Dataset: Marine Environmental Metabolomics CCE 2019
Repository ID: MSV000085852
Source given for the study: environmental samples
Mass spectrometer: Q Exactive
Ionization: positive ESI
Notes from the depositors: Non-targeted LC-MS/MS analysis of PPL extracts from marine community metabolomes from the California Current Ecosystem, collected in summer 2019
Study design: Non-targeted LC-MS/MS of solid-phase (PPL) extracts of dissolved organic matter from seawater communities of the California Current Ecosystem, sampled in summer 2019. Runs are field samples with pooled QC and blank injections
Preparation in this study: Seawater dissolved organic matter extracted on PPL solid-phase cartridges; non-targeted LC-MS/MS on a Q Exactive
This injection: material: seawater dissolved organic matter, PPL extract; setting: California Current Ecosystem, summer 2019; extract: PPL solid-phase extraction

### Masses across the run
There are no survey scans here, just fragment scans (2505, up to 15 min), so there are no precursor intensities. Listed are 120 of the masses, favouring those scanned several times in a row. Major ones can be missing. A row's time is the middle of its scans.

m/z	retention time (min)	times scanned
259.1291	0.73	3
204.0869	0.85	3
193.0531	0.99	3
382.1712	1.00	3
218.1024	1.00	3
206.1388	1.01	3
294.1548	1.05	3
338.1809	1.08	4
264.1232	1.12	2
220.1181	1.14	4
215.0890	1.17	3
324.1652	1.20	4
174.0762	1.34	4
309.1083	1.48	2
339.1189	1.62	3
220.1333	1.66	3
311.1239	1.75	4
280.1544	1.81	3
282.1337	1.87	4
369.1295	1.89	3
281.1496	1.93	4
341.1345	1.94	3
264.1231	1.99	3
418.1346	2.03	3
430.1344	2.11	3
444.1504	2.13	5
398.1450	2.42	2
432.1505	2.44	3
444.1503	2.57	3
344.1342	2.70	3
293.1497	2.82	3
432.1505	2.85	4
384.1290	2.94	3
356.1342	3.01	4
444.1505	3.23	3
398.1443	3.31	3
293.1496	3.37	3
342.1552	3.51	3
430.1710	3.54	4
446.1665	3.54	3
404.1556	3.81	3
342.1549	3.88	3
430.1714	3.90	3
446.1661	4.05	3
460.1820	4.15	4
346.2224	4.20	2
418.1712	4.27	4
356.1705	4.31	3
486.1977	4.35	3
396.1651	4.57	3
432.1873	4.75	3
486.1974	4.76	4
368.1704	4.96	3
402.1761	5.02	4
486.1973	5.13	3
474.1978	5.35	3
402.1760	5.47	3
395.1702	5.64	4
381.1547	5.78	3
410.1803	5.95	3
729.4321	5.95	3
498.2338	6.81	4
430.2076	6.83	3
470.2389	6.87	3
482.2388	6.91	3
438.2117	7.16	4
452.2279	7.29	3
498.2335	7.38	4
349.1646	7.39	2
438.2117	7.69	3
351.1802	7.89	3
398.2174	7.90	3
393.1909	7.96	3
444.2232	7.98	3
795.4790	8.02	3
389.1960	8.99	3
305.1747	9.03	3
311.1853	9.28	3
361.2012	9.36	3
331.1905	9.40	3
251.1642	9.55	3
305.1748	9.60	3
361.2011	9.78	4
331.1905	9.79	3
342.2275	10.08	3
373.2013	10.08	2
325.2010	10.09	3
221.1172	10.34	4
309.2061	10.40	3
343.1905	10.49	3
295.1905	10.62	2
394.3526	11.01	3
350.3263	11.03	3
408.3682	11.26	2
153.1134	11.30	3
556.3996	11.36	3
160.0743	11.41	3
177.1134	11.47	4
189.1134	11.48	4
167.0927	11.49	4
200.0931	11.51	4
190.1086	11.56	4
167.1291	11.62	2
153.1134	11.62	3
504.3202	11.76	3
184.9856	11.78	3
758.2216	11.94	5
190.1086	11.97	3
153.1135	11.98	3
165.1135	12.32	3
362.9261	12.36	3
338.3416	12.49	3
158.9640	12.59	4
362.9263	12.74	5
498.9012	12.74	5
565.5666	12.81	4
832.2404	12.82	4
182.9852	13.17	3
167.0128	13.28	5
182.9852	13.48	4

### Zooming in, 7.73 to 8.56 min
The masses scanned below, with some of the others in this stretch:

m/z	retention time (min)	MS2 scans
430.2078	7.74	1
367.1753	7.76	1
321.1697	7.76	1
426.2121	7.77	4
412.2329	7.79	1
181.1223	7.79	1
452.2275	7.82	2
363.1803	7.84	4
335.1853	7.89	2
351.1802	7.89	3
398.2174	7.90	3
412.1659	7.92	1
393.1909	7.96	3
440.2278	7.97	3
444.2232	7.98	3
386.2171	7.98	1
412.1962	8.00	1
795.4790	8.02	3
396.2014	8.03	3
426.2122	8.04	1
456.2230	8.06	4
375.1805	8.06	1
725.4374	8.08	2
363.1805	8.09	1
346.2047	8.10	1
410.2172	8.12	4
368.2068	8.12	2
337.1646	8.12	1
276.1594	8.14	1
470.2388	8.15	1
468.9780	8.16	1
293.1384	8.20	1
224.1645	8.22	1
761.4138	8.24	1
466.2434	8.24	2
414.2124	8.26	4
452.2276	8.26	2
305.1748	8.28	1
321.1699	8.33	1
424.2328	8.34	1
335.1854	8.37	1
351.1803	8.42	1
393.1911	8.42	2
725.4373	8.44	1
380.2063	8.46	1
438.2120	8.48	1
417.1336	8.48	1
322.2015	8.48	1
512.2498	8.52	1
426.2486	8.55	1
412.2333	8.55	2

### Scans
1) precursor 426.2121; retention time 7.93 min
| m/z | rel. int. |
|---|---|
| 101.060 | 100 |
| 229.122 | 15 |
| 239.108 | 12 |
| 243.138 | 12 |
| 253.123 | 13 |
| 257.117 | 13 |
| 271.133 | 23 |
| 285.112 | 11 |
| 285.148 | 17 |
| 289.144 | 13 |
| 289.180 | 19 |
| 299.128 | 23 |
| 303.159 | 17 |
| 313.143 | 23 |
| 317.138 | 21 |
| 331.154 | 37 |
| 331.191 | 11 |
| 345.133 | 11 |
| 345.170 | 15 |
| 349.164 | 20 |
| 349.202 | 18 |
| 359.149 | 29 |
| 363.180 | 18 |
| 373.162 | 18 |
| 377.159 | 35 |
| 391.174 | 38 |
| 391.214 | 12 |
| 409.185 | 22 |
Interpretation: C21H32NO8+; most likely C21H28O8 as [M+NH4]+. No structure assigned.
Assigned peaks:
101.060 C5H9O2+
229.122 C15H17O2+
243.138 C16H19O2+
285.148 C18H21O3+
289.144 C17H21O4+
289.180 C18H25O3+
299.128 C18H19O4+
303.159 C18H23O4+
313.143 C19H21O4+
317.138 C18H21O5+
331.154 C19H23O5+
331.191 C20H27O4+ (CH5NO4 lost)
345.170 C20H25O5+
349.202 C20H29O5+ (CH3NO3 lost)
363.180 C20H27O6+ (CH5NO2 lost)

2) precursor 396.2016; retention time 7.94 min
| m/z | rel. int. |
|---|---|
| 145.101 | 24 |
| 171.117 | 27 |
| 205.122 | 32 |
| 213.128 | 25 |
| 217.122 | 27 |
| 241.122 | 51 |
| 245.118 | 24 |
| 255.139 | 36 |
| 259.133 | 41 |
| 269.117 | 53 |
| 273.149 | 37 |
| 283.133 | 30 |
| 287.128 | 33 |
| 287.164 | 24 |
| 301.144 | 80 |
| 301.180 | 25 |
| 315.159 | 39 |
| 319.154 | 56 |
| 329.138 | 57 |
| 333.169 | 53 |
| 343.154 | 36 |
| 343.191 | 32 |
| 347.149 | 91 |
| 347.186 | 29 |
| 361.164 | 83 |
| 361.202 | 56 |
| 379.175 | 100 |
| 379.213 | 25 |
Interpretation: C20H30NO7+; most likely C20H26O7 as [M+NH4]+. No structure assigned.
Assigned peaks:
145.101 C11H13+
171.117 C13H15+
205.122 C13H17O2+
213.128 C15H17O+
217.122 C14H17O2+
245.118 C15H17O3+
255.139 C17H19O2+
259.133 C16H19O3+
269.117 C17H17O3+
273.149 C17H21O3+
283.133 C18H19O3+
287.128 C17H19O4+
287.164 C18H23O3+
301.144 C18H21O4+
315.159 C19H23O4+
319.154 C18H23O5+ (C2H7NO2 lost)
329.138 C19H21O5+
333.169 C19H25O5+ (CH5NO2 lost)
347.149 C19H23O6+
379.175 C20H27O7+ (NH3 lost)

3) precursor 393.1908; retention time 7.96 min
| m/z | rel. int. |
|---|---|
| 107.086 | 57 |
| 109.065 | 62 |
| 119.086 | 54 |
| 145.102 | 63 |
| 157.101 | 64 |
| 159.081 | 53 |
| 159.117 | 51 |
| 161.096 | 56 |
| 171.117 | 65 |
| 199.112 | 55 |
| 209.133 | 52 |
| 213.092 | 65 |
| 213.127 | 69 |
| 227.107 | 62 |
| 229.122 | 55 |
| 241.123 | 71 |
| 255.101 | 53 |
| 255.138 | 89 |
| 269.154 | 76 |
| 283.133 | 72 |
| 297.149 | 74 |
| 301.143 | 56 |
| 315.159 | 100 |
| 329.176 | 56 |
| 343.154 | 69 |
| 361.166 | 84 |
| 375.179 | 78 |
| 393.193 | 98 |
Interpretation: Composition C21H29O7+; not identified further.
Assigned peaks:
107.086 C8H11+
109.065 C7H9O+
119.086 C9H11+
145.102 C11H13+
157.101 C12H13+
159.081 C11H11O+
159.117 C12H15+
161.096 C11H13O+
171.117 C13H15+
199.112 C14H15O+
209.133 C16H17+
213.092 C14H13O2+
213.127 C15H17O+
227.107 C15H15O2+
229.122 C15H17O2+
241.123 C16H17O2+
255.138 C17H19O2+
269.154 C18H21O2+
283.133 C18H19O3+
297.149 C19H21O3+
315.159 C19H23O4+ (C2H6O3 lost)
329.176 C20H25O4+ (CH2O2 + H2O lost)
343.154 C20H23O5+
361.166 C20H25O6+ (CH4O lost)
393.193 C21H29O7+ (precursor)

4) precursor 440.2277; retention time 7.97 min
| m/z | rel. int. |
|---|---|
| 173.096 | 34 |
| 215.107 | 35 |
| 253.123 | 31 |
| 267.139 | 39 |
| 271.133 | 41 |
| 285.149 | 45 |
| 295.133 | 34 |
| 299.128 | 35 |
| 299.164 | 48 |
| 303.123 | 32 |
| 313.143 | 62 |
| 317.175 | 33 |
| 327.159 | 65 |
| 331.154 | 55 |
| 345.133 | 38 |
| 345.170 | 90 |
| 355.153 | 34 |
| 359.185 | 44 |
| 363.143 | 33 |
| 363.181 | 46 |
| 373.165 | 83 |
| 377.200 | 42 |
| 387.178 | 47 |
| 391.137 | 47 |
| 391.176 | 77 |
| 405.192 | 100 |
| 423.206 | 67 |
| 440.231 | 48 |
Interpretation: C22H34NO8+; most likely C22H30O8 as [M+NH4]+. No structure assigned.
Assigned peaks:
215.107 C14H15O2+
295.133 C19H19O3+
299.164 C19H23O3+
313.143 C19H21O4+
317.175 C19H25O4+
327.159 C20H23O4+
331.154 C19H23O5+
345.170 C20H25O5+
359.185 C21H27O5+
363.181 C20H27O6+ (C2H7NO2 lost)
373.165 C21H25O6+
391.176 C21H27O7+
405.192 C22H29O7+ (H2O + NH3 lost)
440.231 C22H34NO8+ (precursor)

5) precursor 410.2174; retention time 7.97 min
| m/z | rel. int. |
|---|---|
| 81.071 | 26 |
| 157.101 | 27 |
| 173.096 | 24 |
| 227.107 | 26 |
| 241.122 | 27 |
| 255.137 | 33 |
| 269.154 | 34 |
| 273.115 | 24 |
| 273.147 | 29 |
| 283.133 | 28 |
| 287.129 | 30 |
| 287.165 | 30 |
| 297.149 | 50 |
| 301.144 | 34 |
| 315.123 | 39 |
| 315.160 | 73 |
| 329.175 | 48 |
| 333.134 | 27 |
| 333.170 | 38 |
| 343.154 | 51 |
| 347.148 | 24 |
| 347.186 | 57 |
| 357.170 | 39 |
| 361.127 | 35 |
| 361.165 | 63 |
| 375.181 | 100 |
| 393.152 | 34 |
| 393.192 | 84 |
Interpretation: C21H32NO7+; most likely C21H28O7 as [M+NH4]+. No structure assigned.
Assigned peaks:
81.071 C6H9+
157.101 C12H13+
269.154 C18H21O2+
283.133 C18H19O3+
287.165 C18H23O3+
297.149 C19H21O3+
301.144 C18H21O4+
315.123 C18H19O5+
315.160 C19H23O4+
329.175 C20H25O4+
333.134 C18H21O6+
333.170 C19H25O5+ (C2H7NO2 lost)
343.154 C20H23O5+
347.186 C20H27O5+ (CH5NO2 lost)
357.170 C21H25O5+ (2 H2O + NH3 lost)
361.165 C20H25O6+
375.181 C21H27O6+ (H2O + NH3 lost)
393.192 C21H29O7+ (NH3 lost)

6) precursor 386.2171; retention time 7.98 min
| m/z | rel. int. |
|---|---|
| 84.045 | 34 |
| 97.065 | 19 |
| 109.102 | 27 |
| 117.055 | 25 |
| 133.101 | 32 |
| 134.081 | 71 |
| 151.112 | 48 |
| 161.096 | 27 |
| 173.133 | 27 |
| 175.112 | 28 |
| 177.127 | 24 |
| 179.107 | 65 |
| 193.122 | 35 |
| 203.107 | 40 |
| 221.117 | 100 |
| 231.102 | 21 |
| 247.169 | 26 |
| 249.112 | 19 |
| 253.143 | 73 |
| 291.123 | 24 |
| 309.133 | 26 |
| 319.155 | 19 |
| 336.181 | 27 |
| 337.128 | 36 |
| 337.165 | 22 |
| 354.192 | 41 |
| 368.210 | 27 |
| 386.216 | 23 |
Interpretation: Ion formula probably C19H32NO7+.
Assigned peaks:
84.045 C4H6NO+
97.065 C6H9O+
109.102 C8H13+
117.055 C5H9O3+
133.101 C10H13+
134.081 C5H12NO3+
151.112 C10H15O+
161.096 C11H13O+
173.133 C13H17+
175.112 C12H15O+
177.127 C12H17O+
179.107 C11H15O2+
193.122 C12H17O2+
203.107 C13H15O2+
221.117 C13H17O3+
247.169 C16H23O2+
253.143 C14H21O4+
291.123 C16H19O5+
309.133 C16H21O6+
319.155 C18H23O5+
336.181 C18H26NO5+
337.165 C18H25O6+
354.192 C18H28NO6+ (CH4O lost)
386.216 C19H32NO7+ (precursor)

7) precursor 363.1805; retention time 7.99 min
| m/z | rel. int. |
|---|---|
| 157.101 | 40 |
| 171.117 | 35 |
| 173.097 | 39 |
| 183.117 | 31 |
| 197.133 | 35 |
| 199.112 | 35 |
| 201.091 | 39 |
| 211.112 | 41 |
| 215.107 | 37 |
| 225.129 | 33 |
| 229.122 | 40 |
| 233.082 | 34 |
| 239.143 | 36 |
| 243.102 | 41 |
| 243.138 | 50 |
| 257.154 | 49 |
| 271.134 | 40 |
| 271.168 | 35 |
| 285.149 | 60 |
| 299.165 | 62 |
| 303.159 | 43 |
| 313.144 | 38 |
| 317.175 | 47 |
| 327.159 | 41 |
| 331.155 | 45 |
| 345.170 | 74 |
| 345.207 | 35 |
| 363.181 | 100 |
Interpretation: Composition C20H27O6+; not identified further.
Assigned peaks:
157.101 C12H13+
171.117 C13H15+
183.117 C14H15+
197.133 C15H17+
199.112 C14H15O+
201.091 C13H13O2+
211.112 C15H15O+
215.107 C14H15O2+
225.129 C16H17O+
233.082 C13H13O4+
239.143 C17H19O+
243.102 C15H15O3+
257.154 C17H21O2+
271.134 C17H19O3+ (C3H8O3 lost)
285.149 C18H21O3+ (C2H6O3 lost)
299.165 C19H23O3+ (CH2O2 + H2O lost)
303.159 C18H23O4+ (C2H4O2 lost)
313.144 C19H21O4+
317.175 C19H25O4+ (CH2O2 lost)
327.159 C20H23O4+ (2 H2O lost)
331.155 C19H23O5+ (CH4O lost)
345.170 C20H25O5+ (H2O lost)
363.181 C20H27O6+ (precursor)

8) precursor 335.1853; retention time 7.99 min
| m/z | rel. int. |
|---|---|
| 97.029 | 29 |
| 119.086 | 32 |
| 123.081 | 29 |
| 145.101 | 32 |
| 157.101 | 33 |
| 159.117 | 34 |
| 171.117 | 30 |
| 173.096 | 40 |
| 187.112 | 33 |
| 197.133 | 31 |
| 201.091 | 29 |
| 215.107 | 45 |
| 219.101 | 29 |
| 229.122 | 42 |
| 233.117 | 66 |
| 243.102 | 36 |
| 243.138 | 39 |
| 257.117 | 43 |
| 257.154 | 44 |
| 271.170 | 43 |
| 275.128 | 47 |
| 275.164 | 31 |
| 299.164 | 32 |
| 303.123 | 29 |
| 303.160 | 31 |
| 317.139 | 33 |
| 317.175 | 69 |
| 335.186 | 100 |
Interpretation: Composition C19H27O5+; not identified further.
Assigned peaks:
97.029 C5H5O2+
119.086 C9H11+
123.081 C8H11O+
145.101 C11H13+
157.101 C12H13+
159.117 C12H15+
171.117 C13H15+
187.112 C13H15O+
197.133 C15H17+
201.091 C13H13O2+
215.107 C14H15O2+
219.101 C13H15O3+
229.122 C15H17O2+
233.117 C14H17O3+
243.138 C16H19O2+ (C3H8O3 lost)
257.117 C16H17O3+
257.154 C17H21O2+ (C2H6O3 lost)
271.170 C18H23O2+ (CH2O2 + H2O lost)
275.128 C16H19O4+ (C3H8O lost)
275.164 C17H23O3+ (C2H4O2 lost)
299.164 C19H23O3+ (2 H2O lost)
303.160 C18H23O4+ (CH4O lost)
317.175 C19H25O4+ (H2O lost)
335.186 C19H27O5+ (precursor)

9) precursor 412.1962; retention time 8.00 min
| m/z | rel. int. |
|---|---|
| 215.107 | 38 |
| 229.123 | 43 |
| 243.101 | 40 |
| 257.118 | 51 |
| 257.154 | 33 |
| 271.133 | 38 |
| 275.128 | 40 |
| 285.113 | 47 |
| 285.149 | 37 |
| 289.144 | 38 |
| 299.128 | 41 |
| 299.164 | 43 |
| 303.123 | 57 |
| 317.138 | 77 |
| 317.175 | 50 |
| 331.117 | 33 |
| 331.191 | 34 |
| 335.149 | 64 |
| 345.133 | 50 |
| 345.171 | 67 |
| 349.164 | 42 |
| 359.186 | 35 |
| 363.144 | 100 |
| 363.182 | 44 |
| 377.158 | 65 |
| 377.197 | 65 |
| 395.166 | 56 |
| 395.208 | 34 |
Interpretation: C20H30NO8+; most likely C20H26O8 as [M+NH4]+. No structure assigned.
Assigned peaks:
215.107 C14H15O2+
229.123 C15H17O2+
257.154 C17H21O2+
271.133 C17H19O3+
275.128 C16H19O4+
285.113 C17H17O4+
285.149 C18H21O3+
289.144 C17H21O4+
299.128 C18H19O4+
299.164 C19H23O3+
303.123 C17H19O5+
317.138 C18H21O5+
317.175 C19H25O4+ (CH5NO4 lost)
335.149 C18H23O6+ (C2H7NO2 lost)
349.164 C19H25O6+ (CH5NO2 lost)
363.144 C19H23O7+

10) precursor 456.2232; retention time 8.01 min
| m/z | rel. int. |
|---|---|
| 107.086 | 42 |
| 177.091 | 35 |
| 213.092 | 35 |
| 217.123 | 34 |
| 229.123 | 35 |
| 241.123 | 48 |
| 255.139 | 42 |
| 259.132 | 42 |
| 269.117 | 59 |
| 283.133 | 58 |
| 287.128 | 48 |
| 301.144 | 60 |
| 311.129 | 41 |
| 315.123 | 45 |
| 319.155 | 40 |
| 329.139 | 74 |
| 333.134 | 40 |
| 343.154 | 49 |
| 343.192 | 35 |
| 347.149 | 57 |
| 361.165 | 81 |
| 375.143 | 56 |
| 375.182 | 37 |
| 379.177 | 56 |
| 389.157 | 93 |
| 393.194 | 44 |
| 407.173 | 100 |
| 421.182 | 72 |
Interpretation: C22H34NO9+; most likely C22H30O9 as [M+NH4]+. No structure assigned.
Assigned peaks:
107.086 C8H11+
177.091 C11H13O2+
213.092 C14H13O2+
217.123 C14H17O2+
229.123 C15H17O2+
241.123 C16H17O2+
311.129 C19H19O4+
319.155 C18H23O5+
329.139 C19H21O5+
343.154 C20H23O5+
343.192 C21H27O4+
347.149 C19H23O6+
361.165 C20H25O6+
375.182 C21H27O6+
379.177 C20H27O7+ (C2H7NO2 lost)
407.173 C21H27O8+

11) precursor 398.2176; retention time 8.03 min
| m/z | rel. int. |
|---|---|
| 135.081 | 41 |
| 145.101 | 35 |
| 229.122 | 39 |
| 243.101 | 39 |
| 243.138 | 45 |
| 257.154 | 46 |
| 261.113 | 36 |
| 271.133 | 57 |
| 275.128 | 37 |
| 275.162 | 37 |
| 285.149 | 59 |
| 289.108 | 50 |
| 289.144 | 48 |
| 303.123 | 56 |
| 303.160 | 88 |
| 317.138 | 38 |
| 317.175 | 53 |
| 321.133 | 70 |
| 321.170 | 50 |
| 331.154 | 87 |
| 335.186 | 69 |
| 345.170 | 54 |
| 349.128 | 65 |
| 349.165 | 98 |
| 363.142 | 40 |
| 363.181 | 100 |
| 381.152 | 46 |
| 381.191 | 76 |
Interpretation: C20H32NO7+; most likely C20H28O7 as [M+NH4]+. No structure assigned.
Assigned peaks:
135.081 C9H11O+
145.101 C11H13+
257.154 C17H21O2+
271.133 C17H19O3+
285.149 C18H21O3+
289.144 C17H21O4+
303.123 C17H19O5+
303.160 C18H23O4+
317.138 C18H21O5+
317.175 C19H25O4+
321.133 C17H21O6+
321.170 C18H25O5+ (C2H7NO2 lost)
331.154 C19H23O5+
335.186 C19H27O5+ (CH5NO2 lost)
345.170 C20H25O5+ (2 H2O + NH3 lost)
349.165 C19H25O6+
363.181 C20H27O6+ (H2O + NH3 lost)
381.191 C20H29O7+ (NH3 lost)

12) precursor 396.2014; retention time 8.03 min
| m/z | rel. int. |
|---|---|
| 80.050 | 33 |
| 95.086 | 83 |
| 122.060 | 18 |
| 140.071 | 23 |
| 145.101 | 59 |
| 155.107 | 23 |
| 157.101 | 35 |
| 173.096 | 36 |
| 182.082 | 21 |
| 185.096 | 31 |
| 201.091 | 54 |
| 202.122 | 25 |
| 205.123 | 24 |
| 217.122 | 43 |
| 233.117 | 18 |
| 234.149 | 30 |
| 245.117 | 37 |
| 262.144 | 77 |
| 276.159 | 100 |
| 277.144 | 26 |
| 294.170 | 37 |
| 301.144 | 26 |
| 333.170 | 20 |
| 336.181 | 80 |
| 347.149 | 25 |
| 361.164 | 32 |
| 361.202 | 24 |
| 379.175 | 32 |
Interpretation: Composition C20H30NO7+; not identified further.
Assigned peaks:
95.086 C7H11+
145.101 C11H13+
155.107 C9H15O2+
157.101 C12H13+
182.082 C9H12NO3+
185.096 C13H13O+
201.091 C13H13O2+
202.122 C13H16NO+
205.123 C13H17O2+
217.122 C14H17O2+
233.117 C14H17O3+
234.149 C14H20NO2+
245.117 C15H17O3+
262.144 C15H20NO3+
276.159 C16H22NO3+
277.144 C16H21O4+
294.170 C16H24NO4+
301.144 C18H21O4+
333.170 C19H25O5+ (CH5NO2 lost)
336.181 C18H26NO5+ (C2H4O2 lost)
347.149 C19H23O6+
379.175 C20H27O7+ (NH3 lost)

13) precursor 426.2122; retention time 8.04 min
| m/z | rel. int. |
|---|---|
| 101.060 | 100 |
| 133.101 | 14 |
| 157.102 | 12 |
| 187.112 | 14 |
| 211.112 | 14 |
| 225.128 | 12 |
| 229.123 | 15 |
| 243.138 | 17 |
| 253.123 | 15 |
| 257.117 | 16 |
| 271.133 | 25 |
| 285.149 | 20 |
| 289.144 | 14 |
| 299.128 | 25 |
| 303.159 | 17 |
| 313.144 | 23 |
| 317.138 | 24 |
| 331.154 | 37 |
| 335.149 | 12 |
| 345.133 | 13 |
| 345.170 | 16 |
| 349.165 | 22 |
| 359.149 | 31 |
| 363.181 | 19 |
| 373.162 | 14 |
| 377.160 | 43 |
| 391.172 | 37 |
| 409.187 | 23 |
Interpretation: C21H32NO8+; most likely C21H28O8 as [M+NH4]+. No structure assigned.
Assigned peaks:
101.060 C5H9O2+
133.101 C10H13+
157.102 C12H13+
187.112 C13H15O+
211.112 C15H15O+
225.128 C16H17O+
229.123 C15H17O2+
243.138 C16H19O2+
285.149 C18H21O3+
289.144 C17H21O4+
299.128 C18H19O4+
303.159 C18H23O4+
313.144 C19H21O4+
317.138 C18H21O5+
331.154 C19H23O5+
335.149 C18H23O6+ (C3H9NO2 lost)
345.133 C19H21O6+
345.170 C20H25O5+
349.165 C19H25O6+ (C2H7NO2 lost)
363.181 C20H27O6+ (CH5NO2 lost)
377.160 C20H25O7+
409.187 C21H29O8+ (NH3 lost)

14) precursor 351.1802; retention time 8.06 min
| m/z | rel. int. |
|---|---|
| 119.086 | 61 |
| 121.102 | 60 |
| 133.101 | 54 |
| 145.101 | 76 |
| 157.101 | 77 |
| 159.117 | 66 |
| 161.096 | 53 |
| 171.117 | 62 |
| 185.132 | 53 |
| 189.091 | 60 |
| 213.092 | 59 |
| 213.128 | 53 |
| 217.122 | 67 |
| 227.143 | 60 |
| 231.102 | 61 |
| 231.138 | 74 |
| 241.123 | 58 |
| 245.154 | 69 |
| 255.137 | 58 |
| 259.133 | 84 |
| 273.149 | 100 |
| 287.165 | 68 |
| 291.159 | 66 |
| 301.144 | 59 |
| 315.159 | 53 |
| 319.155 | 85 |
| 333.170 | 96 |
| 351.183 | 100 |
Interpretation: Composition C19H27O6+; not identified further.
Assigned peaks:
119.086 C9H11+
121.102 C9H13+
133.101 C10H13+
145.101 C11H13+
157.101 C12H13+
159.117 C12H15+
161.096 C11H13O+
171.117 C13H15+
185.132 C14H17+
189.091 C12H13O2+
213.128 C15H17O+
217.122 C14H17O2+
227.143 C16H19O+
231.102 C14H15O3+
241.123 C16H17O2+
245.154 C16H21O2+
259.133 C16H19O3+ (C3H8O3 lost)
273.149 C17H21O3+ (C2H6O3 lost)
287.165 C18H23O3+ (CH2O2 + H2O lost)
291.159 C17H23O4+ (C2H4O2 lost)
301.144 C18H21O4+
315.159 C19H23O4+ (2 H2O lost)
319.155 C18H23O5+ (CH4O lost)
333.170 C19H25O5+ (H2O lost)
351.183 C19H27O6+ (precursor)

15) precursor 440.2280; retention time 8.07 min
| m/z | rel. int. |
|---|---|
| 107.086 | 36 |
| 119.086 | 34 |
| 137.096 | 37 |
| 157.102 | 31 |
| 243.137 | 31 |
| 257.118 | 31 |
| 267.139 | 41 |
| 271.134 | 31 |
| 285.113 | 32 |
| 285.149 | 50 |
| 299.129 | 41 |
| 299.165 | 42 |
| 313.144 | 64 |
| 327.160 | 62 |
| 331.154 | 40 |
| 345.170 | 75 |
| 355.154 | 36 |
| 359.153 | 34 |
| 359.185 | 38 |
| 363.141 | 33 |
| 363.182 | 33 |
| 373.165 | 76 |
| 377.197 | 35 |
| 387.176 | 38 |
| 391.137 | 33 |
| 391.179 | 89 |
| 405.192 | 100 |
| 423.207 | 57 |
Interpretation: C22H34NO8+; most likely C22H30O8 as [M+NH4]+. No structure assigned.
Assigned peaks:
107.086 C8H11+
119.086 C9H11+
137.096 C9H13O+
157.102 C12H13+
299.165 C19H23O3+
313.144 C19H21O4+
327.160 C20H23O4+
331.154 C19H23O5+
345.170 C20H25O5+
355.154 C21H23O5+
363.182 C20H27O6+ (C2H7NO2 lost)
373.165 C21H25O6+
377.197 C21H29O6+ (CH5NO2 lost)
405.192 C22H29O7+ (H2O + NH3 lost)

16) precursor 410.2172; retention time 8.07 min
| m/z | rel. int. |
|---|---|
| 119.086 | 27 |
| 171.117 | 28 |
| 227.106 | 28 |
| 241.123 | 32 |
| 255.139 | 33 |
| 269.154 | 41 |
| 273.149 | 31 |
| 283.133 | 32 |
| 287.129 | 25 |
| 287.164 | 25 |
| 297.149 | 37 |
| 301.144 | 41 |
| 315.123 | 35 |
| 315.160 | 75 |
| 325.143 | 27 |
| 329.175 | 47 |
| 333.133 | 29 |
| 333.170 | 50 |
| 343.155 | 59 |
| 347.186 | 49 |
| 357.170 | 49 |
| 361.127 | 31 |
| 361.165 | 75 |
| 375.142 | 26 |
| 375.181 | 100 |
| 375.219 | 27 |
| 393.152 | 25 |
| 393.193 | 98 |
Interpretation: C21H32NO7+; most likely C21H28O7 as [M+NH4]+. No structure assigned.
Assigned peaks:
119.086 C9H11+
171.117 C13H15+
269.154 C18H21O2+
273.149 C17H21O3+
283.133 C18H19O3+
287.164 C18H23O3+
297.149 C19H21O3+
301.144 C18H21O4+
315.123 C18H19O5+
315.160 C19H23O4+
325.143 C20H21O4+
329.175 C20H25O4+
333.133 C18H21O6+
333.170 C19H25O5+ (C2H7NO2 lost)
343.155 C20H23O5+
347.186 C20H27O5+ (CH5NO2 lost)
357.170 C21H25O5+ (2 H2O + NH3 lost)
361.165 C20H25O6+
375.181 C21H27O6+ (H2O + NH3 lost)
393.193 C21H29O7+ (NH3 lost)

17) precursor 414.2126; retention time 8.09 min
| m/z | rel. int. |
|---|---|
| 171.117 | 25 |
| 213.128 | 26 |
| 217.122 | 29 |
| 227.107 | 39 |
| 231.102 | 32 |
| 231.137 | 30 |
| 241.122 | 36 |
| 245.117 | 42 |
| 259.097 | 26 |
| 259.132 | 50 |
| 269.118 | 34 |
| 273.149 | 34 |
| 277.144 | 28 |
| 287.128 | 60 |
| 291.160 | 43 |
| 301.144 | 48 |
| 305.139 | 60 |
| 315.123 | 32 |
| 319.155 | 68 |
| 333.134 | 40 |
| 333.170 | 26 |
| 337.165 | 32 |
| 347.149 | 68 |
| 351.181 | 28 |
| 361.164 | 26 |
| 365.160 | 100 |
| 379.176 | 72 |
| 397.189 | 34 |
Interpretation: C20H32NO8+; most likely C20H28O8 as [M+NH4]+. No structure assigned.
Assigned peaks:
171.117 C13H15+
213.128 C15H17O+
227.107 C15H15O2+
269.118 C17H17O3+
273.149 C17H21O3+
277.144 C16H21O4+
287.128 C17H19O4+
291.160 C17H23O4+
301.144 C18H21O4+
305.139 C17H21O5+
315.123 C18H19O5+
319.155 C18H23O5+
333.134 C18H21O6+
333.170 C19H25O5+
337.165 C18H25O6+ (C2H7NO2 lost)
347.149 C19H23O6+
351.181 C19H27O6+ (CH5NO2 lost)
365.160 C19H25O7+
379.176 C20H27O7+ (H2O + NH3 lost)

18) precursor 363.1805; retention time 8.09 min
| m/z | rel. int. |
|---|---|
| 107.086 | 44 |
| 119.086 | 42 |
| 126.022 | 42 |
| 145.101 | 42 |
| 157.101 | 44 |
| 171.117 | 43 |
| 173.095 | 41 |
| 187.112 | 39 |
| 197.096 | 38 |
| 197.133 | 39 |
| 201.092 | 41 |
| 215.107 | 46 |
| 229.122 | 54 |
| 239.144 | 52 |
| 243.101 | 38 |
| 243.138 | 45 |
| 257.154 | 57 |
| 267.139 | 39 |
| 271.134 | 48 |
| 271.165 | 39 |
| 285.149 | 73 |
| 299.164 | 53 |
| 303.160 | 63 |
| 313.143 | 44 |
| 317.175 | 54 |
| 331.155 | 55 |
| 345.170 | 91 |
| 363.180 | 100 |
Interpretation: Composition C20H27O6+; not identified further.
Assigned peaks:
107.086 C8H11+
119.086 C9H11+
145.101 C11H13+
157.101 C12H13+
171.117 C13H15+
187.112 C13H15O+
197.133 C15H17+
201.092 C13H13O2+
215.107 C14H15O2+
229.122 C15H17O2+
239.144 C17H19O+
243.138 C16H19O2+
257.154 C17H21O2+
267.139 C18H19O2+
271.134 C17H19O3+ (C3H8O3 lost)
285.149 C18H21O3+ (C2H6O3 lost)
299.164 C19H23O3+ (CH2O2 + H2O lost)
303.160 C18H23O4+ (C2H4O2 lost)
313.143 C19H21O4+
317.175 C19H25O4+ (CH2O2 lost)
331.155 C19H23O5+ (CH4O lost)
345.170 C20H25O5+ (H2O lost)
363.180 C20H27O6+ (precursor)

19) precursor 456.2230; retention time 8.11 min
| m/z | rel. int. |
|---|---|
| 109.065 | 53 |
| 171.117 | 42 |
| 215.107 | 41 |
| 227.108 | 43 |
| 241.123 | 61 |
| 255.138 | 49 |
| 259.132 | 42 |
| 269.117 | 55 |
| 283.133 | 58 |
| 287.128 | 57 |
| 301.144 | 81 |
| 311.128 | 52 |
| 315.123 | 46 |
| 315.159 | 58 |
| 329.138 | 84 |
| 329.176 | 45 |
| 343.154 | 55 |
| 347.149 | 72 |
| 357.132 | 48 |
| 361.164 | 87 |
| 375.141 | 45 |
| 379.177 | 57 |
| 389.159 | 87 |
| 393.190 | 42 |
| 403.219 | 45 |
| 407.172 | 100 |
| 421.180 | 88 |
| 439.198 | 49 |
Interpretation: C22H34NO9+; most likely C22H30O9 as [M+NH4]+. No structure assigned.
Assigned peaks:
109.065 C7H9O+
171.117 C13H15+
215.107 C14H15O2+
227.108 C15H15O2+
241.123 C16H17O2+
311.128 C19H19O4+
315.159 C19H23O4+
329.138 C19H21O5+
329.176 C20H25O4+
343.154 C20H23O5+
347.149 C19H23O6+
379.177 C20H27O7+ (C2H7NO2 lost)
407.172 C21H27O8+
439.198 C22H31O9+ (NH3 lost)

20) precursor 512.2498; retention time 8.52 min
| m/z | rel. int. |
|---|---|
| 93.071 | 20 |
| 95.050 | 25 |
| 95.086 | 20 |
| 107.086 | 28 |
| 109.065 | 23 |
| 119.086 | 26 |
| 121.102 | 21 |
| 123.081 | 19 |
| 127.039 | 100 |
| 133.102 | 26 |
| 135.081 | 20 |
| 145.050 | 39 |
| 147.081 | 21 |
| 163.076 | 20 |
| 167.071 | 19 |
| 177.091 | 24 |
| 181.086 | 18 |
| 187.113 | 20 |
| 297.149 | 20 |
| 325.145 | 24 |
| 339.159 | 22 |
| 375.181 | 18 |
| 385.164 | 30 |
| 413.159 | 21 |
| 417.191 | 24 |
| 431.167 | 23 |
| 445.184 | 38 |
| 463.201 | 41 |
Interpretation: C25H38NO10+; most likely C25H34O10 as [M+NH4]+. No structure assigned.
Assigned peaks:
93.071 C7H9+
95.050 C6H7O+
95.086 C7H11+
107.086 C8H11+
109.065 C7H9O+
119.086 C9H11+
121.102 C9H13+
123.081 C8H11O+
127.039 C6H7O3+
133.102 C10H13+
135.081 C9H11O+
145.050 C6H9O4+
147.081 C10H11O+
163.076 C10H11O2+
167.071 C9H11O3+
177.091 C11H13O2+
181.086 C10H13O3+
187.113 C13H15O+
375.181 C21H27O6+
417.191 C23H29O7+

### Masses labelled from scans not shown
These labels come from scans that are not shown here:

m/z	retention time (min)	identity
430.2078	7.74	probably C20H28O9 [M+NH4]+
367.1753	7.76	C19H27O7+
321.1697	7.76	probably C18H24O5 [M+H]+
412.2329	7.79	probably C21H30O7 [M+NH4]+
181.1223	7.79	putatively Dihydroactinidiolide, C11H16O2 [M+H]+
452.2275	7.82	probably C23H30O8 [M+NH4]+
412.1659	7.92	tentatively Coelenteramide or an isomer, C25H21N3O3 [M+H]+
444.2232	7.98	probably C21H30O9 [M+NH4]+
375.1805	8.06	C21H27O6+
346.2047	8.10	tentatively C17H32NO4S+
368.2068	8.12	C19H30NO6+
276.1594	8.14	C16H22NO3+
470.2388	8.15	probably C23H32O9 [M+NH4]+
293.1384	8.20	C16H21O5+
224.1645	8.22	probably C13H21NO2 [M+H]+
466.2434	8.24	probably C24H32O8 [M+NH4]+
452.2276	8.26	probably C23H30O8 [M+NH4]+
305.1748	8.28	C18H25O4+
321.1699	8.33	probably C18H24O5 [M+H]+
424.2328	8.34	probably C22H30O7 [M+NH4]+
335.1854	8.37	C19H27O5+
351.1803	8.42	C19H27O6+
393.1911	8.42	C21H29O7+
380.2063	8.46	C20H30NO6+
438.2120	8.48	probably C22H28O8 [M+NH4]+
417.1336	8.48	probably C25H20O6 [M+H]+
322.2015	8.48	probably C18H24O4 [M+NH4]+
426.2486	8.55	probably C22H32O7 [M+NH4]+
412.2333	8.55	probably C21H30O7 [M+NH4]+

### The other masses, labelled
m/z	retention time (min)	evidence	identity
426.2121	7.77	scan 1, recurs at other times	probably C21H28O8 [M+NH4]+ (perhaps background, or a peak's tail)
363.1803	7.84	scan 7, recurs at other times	C20H27O6+ (perhaps background, or a peak's tail)
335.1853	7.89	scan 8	C19H27O5+
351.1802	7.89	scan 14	C19H27O6+
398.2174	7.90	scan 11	probably C20H28O7 [M+NH4]+
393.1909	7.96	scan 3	C21H29O7+
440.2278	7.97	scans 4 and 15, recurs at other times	probably C22H30O8 [M+NH4]+ (perhaps background, or a peak's tail)
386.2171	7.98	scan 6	tentatively C19H32NO7+
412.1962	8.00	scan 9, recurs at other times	probably C20H26O8 [M+NH4]+ (perhaps background, or a peak's tail)
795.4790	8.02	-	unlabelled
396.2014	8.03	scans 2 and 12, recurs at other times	probably C20H26O7 [M+NH4]+ (perhaps background, or a peak's tail)
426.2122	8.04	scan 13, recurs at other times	probably C21H28O8 [M+NH4]+ (perhaps background, or a peak's tail)
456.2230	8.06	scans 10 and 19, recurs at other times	probably C22H30O9 [M+NH4]+ (perhaps background, or a peak's tail)
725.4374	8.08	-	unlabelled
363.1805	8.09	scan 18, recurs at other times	C20H27O6+ (perhaps background, or a peak's tail)
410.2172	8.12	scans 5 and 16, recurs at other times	probably C21H28O7 [M+NH4]+ (perhaps background, or a peak's tail)
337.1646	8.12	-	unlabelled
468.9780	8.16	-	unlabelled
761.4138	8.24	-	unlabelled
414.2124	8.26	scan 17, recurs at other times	probably C20H28O8 [M+NH4]+ (perhaps background, or a peak's tail)
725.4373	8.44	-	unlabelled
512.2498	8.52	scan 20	probably C25H34O10 [M+NH4]+